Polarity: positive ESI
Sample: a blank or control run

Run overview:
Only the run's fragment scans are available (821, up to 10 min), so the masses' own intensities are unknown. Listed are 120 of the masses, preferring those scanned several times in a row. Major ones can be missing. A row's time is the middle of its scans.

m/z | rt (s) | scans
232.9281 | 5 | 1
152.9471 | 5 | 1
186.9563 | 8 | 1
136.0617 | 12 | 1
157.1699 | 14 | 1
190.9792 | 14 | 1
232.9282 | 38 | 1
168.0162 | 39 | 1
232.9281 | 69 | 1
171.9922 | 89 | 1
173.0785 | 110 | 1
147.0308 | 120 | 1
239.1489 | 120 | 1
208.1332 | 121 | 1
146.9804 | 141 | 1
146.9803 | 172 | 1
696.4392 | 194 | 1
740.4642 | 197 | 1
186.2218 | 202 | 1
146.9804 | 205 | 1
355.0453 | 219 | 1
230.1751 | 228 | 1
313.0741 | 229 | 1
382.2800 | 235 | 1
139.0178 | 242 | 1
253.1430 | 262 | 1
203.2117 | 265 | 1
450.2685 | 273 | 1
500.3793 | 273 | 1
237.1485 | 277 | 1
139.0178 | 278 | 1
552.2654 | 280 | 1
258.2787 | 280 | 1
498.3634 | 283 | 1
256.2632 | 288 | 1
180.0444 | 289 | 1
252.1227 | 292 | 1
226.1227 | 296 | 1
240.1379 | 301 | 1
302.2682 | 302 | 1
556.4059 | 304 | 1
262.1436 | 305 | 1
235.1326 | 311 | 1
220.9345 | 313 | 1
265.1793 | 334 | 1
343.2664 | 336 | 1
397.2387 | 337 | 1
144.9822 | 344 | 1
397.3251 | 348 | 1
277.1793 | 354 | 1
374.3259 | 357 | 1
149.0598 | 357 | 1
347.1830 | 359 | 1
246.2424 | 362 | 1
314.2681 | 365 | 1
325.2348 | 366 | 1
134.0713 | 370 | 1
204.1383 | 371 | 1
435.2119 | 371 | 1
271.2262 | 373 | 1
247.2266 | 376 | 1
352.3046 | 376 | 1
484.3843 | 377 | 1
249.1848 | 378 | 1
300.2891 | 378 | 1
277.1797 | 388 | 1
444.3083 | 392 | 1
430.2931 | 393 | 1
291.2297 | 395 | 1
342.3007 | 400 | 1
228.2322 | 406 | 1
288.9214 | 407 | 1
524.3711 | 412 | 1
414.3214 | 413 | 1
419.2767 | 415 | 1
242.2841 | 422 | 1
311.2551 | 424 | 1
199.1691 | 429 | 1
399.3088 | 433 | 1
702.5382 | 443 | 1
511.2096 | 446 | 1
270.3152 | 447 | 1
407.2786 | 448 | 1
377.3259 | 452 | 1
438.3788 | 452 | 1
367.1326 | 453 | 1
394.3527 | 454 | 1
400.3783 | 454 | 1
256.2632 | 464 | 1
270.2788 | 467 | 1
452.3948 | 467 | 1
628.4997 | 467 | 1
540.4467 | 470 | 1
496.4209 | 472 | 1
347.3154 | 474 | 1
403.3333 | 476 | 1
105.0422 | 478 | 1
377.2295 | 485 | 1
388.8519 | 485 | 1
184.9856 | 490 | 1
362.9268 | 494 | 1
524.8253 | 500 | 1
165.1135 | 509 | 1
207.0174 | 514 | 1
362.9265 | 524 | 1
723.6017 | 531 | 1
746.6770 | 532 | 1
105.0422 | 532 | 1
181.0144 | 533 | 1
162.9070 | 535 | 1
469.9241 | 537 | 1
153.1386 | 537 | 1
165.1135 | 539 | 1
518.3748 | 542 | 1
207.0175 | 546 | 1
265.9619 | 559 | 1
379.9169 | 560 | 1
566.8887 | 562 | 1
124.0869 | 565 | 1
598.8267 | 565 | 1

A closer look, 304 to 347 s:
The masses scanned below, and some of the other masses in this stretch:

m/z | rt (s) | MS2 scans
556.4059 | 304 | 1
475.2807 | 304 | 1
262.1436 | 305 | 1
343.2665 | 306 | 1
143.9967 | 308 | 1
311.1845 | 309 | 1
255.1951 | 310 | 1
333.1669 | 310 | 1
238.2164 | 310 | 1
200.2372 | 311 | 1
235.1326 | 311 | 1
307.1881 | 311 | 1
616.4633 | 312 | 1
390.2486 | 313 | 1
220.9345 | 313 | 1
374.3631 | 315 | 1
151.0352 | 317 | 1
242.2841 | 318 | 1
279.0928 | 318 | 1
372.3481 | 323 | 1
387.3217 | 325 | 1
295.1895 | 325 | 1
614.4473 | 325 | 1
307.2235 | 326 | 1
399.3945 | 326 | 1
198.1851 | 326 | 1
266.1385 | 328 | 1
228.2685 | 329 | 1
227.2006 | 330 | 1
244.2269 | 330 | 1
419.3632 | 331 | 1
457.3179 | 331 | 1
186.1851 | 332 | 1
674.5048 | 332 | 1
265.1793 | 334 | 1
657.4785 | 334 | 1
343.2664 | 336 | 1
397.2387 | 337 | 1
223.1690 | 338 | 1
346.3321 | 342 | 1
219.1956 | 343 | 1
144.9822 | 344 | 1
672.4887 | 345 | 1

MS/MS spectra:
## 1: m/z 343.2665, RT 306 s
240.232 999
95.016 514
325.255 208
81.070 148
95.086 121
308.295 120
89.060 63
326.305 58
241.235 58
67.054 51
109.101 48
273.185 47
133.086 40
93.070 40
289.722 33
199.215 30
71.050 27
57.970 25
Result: Best ion formula, uncertain: C19H36NO4+. The selected precursor is its M+1 isotope peak.

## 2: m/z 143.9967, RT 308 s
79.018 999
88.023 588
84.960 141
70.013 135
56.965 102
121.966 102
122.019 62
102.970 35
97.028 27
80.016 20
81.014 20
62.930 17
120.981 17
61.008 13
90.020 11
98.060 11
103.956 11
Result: Reads as inorganic or metal-containing ion. A better scan would help confirm this.

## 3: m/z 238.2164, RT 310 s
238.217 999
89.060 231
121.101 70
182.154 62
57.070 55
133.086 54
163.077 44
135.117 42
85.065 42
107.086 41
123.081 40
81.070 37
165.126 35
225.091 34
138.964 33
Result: Best ion formula, uncertain: C15H28NO+.

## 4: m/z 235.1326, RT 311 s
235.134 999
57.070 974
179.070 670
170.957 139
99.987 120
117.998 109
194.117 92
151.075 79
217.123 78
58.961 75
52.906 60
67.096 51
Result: C14H19O3+; most likely C14H18O3 as [M+H]+. No structure assigned.
Annotated peaks:
57.070 = C4H9+
151.075 = C9H11O2+
179.070 = C10H11O3+
217.123 = C14H17O2+
235.134 = C14H19O3+ precursor

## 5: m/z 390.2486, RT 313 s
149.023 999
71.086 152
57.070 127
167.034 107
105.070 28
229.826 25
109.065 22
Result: Small ions: 71.086 C5H11+, 57.070 C4H9+.

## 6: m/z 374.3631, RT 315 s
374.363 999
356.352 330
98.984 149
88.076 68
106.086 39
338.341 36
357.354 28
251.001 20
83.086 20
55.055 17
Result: Tentatively 1-[bis(2-hydroxyethyl)amino]octadecan-2-ol, CCCCCCCCCCCCCCCCC(O)CN(CCO)CCO or a related isomer (C22H47NO3, [M+H]+).
Annotated peaks:
55.055 = C4H7+
83.086 = C6H11+
88.076 = C4H10NO+
106.086 = C4H12NO2+
338.341 = C22H44NO+
356.352 = C22H46NO2+
374.363 = C22H48NO3+ precursor

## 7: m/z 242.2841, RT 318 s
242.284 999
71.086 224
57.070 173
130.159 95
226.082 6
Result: Ion formula C16H36N+; adduct and structure open. Class: Organonitrogen compounds.
Annotated peaks:
57.070 = C4H9+
71.086 = C5H11+
130.159 = C8H20N+
242.284 = C16H36N+ precursor

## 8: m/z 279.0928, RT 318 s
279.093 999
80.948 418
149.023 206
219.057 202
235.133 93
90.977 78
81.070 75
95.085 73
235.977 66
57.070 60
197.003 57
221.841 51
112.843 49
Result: Ion formula C18H16OP+; adduct and structure open.

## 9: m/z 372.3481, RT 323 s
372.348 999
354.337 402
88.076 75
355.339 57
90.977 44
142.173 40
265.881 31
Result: Ion formula C22H46NO3+; adduct and structure open.
Annotated peaks:
88.076 = C4H10NO+
354.337 = C22H44NO2+
372.348 = C22H46NO3+ precursor

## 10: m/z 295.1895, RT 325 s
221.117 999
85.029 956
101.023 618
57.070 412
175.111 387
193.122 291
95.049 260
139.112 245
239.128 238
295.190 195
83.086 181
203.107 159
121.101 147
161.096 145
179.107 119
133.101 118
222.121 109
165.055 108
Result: C17H27O4+; most likely C17H26O4 as [M+H]+. No structure assigned.
Annotated peaks:
57.070 = C4H9+
83.086 = C6H11+
85.029 = C4H5O2+
95.049 = C6H7O+
101.023 = C4H5O3+
121.101 = C9H13+
133.101 = C10H13+
139.112 = C9H15O+
161.096 = C11H13O+
165.055 = C9H9O3+
175.111 = C12H15O+
179.107 = C11H15O2+
193.122 = C12H17O2+
221.117 = C13H17O3+
239.128 = C13H19O4+
295.190 = C17H27O4+ precursor

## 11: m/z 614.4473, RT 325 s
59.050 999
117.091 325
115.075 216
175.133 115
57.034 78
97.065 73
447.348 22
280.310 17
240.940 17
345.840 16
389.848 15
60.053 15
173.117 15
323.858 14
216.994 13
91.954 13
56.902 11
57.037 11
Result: C30H64NO11+; most likely C30H60O11 as [M+NH4]+. No structure assigned. Class: Organooxygen compounds.
Annotated peaks:
57.034 = C3H5O+
59.050 = C3H7O+
97.065 = C6H9O+
115.075 = C6H11O2+
117.091 = C6H13O2+
175.133 = C9H19O3+
Possible structures for C30H60O11 [M+NH4]+ (probability):
CC(O)COC(C)COC(C)COC(C)COC(C)COC(C)COC(C)COC(C)COC(C)COCC1CO1 (in silico): 16%
CC(CO)OCC(C)OCC(C)OCC(C)OCC(C)OCC(C)OCC(C)OCC(C)OCC(C)OCC1CO1 (in silico): 6%
other: 78%

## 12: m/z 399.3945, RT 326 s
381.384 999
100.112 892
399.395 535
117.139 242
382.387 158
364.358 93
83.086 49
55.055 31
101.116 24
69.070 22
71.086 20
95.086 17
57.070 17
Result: Ion formula C24H51N2O2+; adduct and structure open. Class: Fatty Acyls.
Annotated peaks:
83.086 = C6H11+
100.112 = C6H14N+
117.139 = C6H17N2+
364.358 = C24H46NO+
381.384 = C24H49N2O+
399.395 = C24H51N2O2+ precursor

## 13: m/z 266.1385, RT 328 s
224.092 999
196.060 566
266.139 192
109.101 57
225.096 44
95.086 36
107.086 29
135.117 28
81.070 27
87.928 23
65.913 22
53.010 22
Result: Ion formula C14H20NO4+; adduct and structure open.
Annotated peaks:
109.101 = C8H13+
196.060 = C9H10NO4+
224.092 = C11H14NO4+
266.139 = C14H20NO4+ precursor

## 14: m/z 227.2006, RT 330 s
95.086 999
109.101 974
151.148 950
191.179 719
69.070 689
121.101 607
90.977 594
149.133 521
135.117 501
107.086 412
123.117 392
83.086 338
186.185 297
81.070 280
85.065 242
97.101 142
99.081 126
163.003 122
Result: Ion formula C14H27O2+; adduct and structure open.
Annotated peaks:
69.070 = C5H9+
81.070 = C6H9+
83.086 = C6H11+
85.065 = C5H9O+
95.086 = C7H11+
97.101 = C7H13+
99.081 = C6H11O+
107.086 = C8H11+
109.101 = C8H13+
121.101 = C9H13+
123.117 = C9H15+
149.133 = C11H17+
151.148 = C11H19+
191.179 = C14H23+

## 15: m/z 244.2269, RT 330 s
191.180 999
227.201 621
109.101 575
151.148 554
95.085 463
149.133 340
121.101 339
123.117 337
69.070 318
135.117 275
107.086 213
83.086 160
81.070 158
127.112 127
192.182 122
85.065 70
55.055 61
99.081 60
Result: Ion formula C14H30NO2+; adduct and structure open.
Annotated peaks:
55.055 = C4H7+
69.070 = C5H9+
81.070 = C6H9+
83.086 = C6H11+
85.065 = C5H9O+
95.085 = C7H11+
99.081 = C6H11O+
107.086 = C8H11+
109.101 = C8H13+
121.101 = C9H13+
123.117 = C9H15+
127.112 = C8H15O+
149.133 = C11H17+
151.148 = C11H19+
191.180 = C14H23+
227.201 = C14H27O2+

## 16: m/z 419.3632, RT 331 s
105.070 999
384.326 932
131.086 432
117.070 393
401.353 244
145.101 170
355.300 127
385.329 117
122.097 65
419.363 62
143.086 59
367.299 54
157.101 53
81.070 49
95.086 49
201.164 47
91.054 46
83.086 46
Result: C26H47N2O2+; most likely C26H46N2O2 as [M+H]+. No structure assigned.
Annotated peaks:
81.070 = C6H9+
83.086 = C6H11+
91.054 = C7H7+
95.086 = C7H11+
105.070 = C8H9+
117.070 = C9H9+
122.097 = C8H12N+
131.086 = C10H11+
143.086 = C11H11+
145.101 = C11H13+
157.101 = C12H13+
201.164 = C15H21+
355.300 = C25H39O+
384.326 = C26H42NO+
401.353 = C26H45N2O+
419.363 = C26H47N2O2+ precursor

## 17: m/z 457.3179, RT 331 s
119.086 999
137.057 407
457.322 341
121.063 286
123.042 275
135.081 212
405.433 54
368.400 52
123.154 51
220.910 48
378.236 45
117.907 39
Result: Elutes with scan 16, and the two masses fit one molecule, C26H46N2O2, as [M+H]+ there and [M+K]+ here. That would make the ion C26H46KN2O2+.
Annotated peaks:
119.086 = C9H11+
135.081 = C9H11O+
457.322 = C26H46KN2O2+ precursor

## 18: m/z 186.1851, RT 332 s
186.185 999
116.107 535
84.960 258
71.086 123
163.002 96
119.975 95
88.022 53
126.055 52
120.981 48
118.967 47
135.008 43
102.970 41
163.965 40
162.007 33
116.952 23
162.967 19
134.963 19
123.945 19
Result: C11H24NO+; most likely C11H23NO as [M+H]+. No structure assigned.
Annotated peaks:
71.086 = C5H11+
116.107 = C6H14NO+
186.185 = C11H24NO+ precursor
Possible structures for C11H23NO [M+H]+ (probability):
3-methyl-N-(2-methylbutyl)pentanamide, CCC(C)CNC(=O)CC(C)CC: 12%
other: 88%

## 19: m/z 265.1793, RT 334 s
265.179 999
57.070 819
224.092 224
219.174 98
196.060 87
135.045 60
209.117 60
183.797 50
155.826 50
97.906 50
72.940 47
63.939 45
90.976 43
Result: C16H25O3+; most likely C16H24O3 as [M+H]+. No structure assigned.
Annotated peaks:
57.070 = C4H9+
135.045 = C8H7O2+
209.117 = C12H17O3+
219.174 = C15H23O+
265.179 = C16H25O3+ precursor
Possible structures for C16H24O3 [M+H]+ (probability):
2-(3,5-ditert-butyl-4-hydroxyphenyl)acetic acid, CC(C)(C)c1cc(CC(=O)O)cc(C(C)(C)C)c1O: 9%
1-(3,5-ditert-butyl-4-hydroxyphenyl)-2-hydroxyethanone, CC(C)(C)c1cc(C(=O)CO)cc(C(C)(C)C)c1O (in silico): 3%
other: 88%

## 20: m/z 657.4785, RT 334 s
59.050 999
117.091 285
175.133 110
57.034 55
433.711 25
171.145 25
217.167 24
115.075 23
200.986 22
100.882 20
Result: PPG (11), CC(O)COC(C)COC(C)COC(C)COC(C)COC(C)COC(C)COC(C)COC(C)COC(C)COC(C)CO; C33H68O12, [M+H]+. No standard was run. Class: Organooxygen compounds.
Annotated peaks:
57.034 = C3H5O+
59.050 = C3H7O+
117.091 = C6H13O2+
175.133 = C9H19O3+
Possible structures for C33H68O12 [M+H]+ (probability):
PPG (11), CC(O)COC(C)COC(C)COC(C)COC(C)COC(C)COC(C)COC(C)COC(C)COC(C)COC(C)CO: 93%
other: 7%

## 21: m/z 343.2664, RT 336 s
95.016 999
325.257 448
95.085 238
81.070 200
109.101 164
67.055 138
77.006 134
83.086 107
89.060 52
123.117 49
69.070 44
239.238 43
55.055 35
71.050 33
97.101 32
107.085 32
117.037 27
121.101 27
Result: C20H39O2S+; most likely C20H38O2S as [M+H]+. No structure assigned.
Annotated peaks:
67.055 = C5H7+
69.070 = C5H9+
77.006 = C2H5OS+
81.070 = C6H9+
83.086 = C6H11+
95.016 = C2H7O2S+
95.085 = C7H11+
109.101 = C8H13+
123.117 = C9H15+
239.238 = C16H31O+
325.257 = C20H37OS+
Possible structures for C20H38O2S [M+H]+ (probability):
CCCCCC=CCC=CCCCCCCCCS(=O)CCO (in silico): 18%
other: 82%

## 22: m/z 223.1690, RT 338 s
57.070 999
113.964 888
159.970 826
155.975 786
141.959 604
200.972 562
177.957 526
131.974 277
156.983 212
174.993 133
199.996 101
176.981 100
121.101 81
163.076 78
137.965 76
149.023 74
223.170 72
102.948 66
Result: Best ion formula, uncertain: C14H23O2+. The call may need more than this one scan. Much of the strong signal is not assigned to this ion.

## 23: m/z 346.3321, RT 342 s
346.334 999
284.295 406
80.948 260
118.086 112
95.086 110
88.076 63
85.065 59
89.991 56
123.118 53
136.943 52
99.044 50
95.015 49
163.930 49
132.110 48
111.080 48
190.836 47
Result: Small ions: 123.118 C9H15+, 118.086 C5H12NO2+, 95.086 C7H11+, 88.076 C4H10NO+.

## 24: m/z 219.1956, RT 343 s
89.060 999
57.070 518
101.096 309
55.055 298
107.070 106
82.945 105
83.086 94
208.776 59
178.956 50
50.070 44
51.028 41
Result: Likely 1-[2-(2-butoxyethoxy)ethoxy]butane, CCCCOCCOCCOCCCC (C12H26O3, [M+H]+). Class: Organooxygen compounds.
Annotated peaks:
55.055 = C4H7+
57.070 = C4H9+ (piece *CCCC)
83.086 = C6H11+
101.096 = C6H13O+ (piece *CCOCCCC)
107.070 = C4H11O3+
Possible structures for C12H26O3 [M+H]+ (probability):
1-[2-(2-butoxyethoxy)ethoxy]butane, CCCCOCCOCCOCCCC: 71%
other: 29%

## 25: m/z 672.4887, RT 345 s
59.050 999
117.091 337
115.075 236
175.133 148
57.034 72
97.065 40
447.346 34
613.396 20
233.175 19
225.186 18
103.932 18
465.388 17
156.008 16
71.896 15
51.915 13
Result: C33H70NO12+; most likely C33H66O12 as [M+NH4]+. No structure assigned. Class: Organooxygen compounds.
Annotated peaks:
57.034 = C3H5O+
59.050 = C3H7O+
115.075 = C6H11O2+
117.091 = C6H13O2+
175.133 = C9H19O3+
Possible structures for C33H66O12 [M+NH4]+ (probability):
CC(O)COC(C)COC(C)COC(C)COC(C)COC(C)COC(C)COC(C)COC(C)COC(C)COCC1CO1 (in silico): 8%
CC(CO)OCC(C)OCC(C)OCC(C)OCC(C)OCC(C)OCC(C)OCC(C)OCC(C)OCC(C)OCC1CO1 (in silico): 3%
other: 89%

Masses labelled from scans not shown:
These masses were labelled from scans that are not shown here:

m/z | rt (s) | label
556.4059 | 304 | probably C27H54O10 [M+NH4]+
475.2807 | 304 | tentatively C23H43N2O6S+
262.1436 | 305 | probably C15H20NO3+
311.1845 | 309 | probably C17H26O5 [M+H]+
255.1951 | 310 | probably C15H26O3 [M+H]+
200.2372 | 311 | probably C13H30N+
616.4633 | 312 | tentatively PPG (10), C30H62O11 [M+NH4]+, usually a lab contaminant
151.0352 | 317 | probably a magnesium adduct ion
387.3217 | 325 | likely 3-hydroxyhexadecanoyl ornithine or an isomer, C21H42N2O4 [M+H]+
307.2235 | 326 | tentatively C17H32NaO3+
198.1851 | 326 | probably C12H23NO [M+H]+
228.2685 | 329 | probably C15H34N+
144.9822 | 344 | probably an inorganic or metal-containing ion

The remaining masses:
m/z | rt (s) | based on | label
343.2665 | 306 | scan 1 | perhaps an isotope peak of C19H36NO4+
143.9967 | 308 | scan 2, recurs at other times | probably an inorganic or metal-containing ion (perhaps background, or a peak's tail)
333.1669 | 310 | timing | probably [M+Na]+ of the molecule that gives 311.1845 (C17H26O5)
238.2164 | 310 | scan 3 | tentatively C15H28NO+
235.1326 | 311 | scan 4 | probably C14H18O3 [M+H]+
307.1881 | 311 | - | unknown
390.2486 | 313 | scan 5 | unknown
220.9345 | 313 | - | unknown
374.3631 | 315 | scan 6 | tentatively 1-[bis(2-hydroxyethyl)amino]octadecan-2-ol or an isomer, C22H47NO3 [M+H]+, usually a lab contaminant
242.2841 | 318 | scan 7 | C16H36N+
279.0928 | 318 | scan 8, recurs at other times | probably C18H16OP+ (perhaps background, or a peak's tail)
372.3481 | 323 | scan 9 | C22H46NO3+
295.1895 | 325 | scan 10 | probably C17H26O4 [M+H]+
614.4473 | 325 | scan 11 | probably C30H60O11 [M+NH4]+
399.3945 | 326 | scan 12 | C24H51N2O2+
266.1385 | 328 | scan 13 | C14H20NO4+
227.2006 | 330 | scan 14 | C14H27O2+
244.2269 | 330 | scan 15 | C14H30NO2+
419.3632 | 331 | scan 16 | probably C26H46N2O2 [M+H]+
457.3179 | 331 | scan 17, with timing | probably [M+K]+ of the molecule that gives 419.3632 (C26H46N2O2)
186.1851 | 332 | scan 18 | probably C11H23NO [M+H]+
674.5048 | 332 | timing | probably [M+NH4]+ of the molecule that gives 657.4785 (PPG (11)), usually a lab contaminant
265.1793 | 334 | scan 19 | probably C16H24O3 [M+H]+
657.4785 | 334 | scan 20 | PPG (11), C33H68O12 [M+H]+, usually a lab contaminant
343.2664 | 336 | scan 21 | probably C20H38O2S [M+H]+
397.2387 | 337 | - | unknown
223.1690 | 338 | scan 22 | tentatively C14H23O2+ (the spectrum may be mixed)
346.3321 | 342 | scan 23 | unknown
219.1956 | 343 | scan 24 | likely 1-[2-(2-butoxyethoxy)ethoxy]butane, C12H26O3 [M+H]+, usually a lab contaminant
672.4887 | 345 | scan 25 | probably C33H66O12 [M+NH4]+

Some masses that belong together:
- At 309 s, 2 masses probably come from one molecule, C17H26O5: 311.1845 [M+H]+ and 333.1669 [M+Na]+.
- At 331 s, 2 masses probably come from one molecule, C26H46N2O2: 419.3632 [M+H]+ and 457.3179 [M+K]+.
- At 334 s, 2 masses probably come from one molecule, PPG (11) (C33H68O12), usually a lab contaminant: 657.4785 [M+H]+ and 674.5048 [M+NH4]+.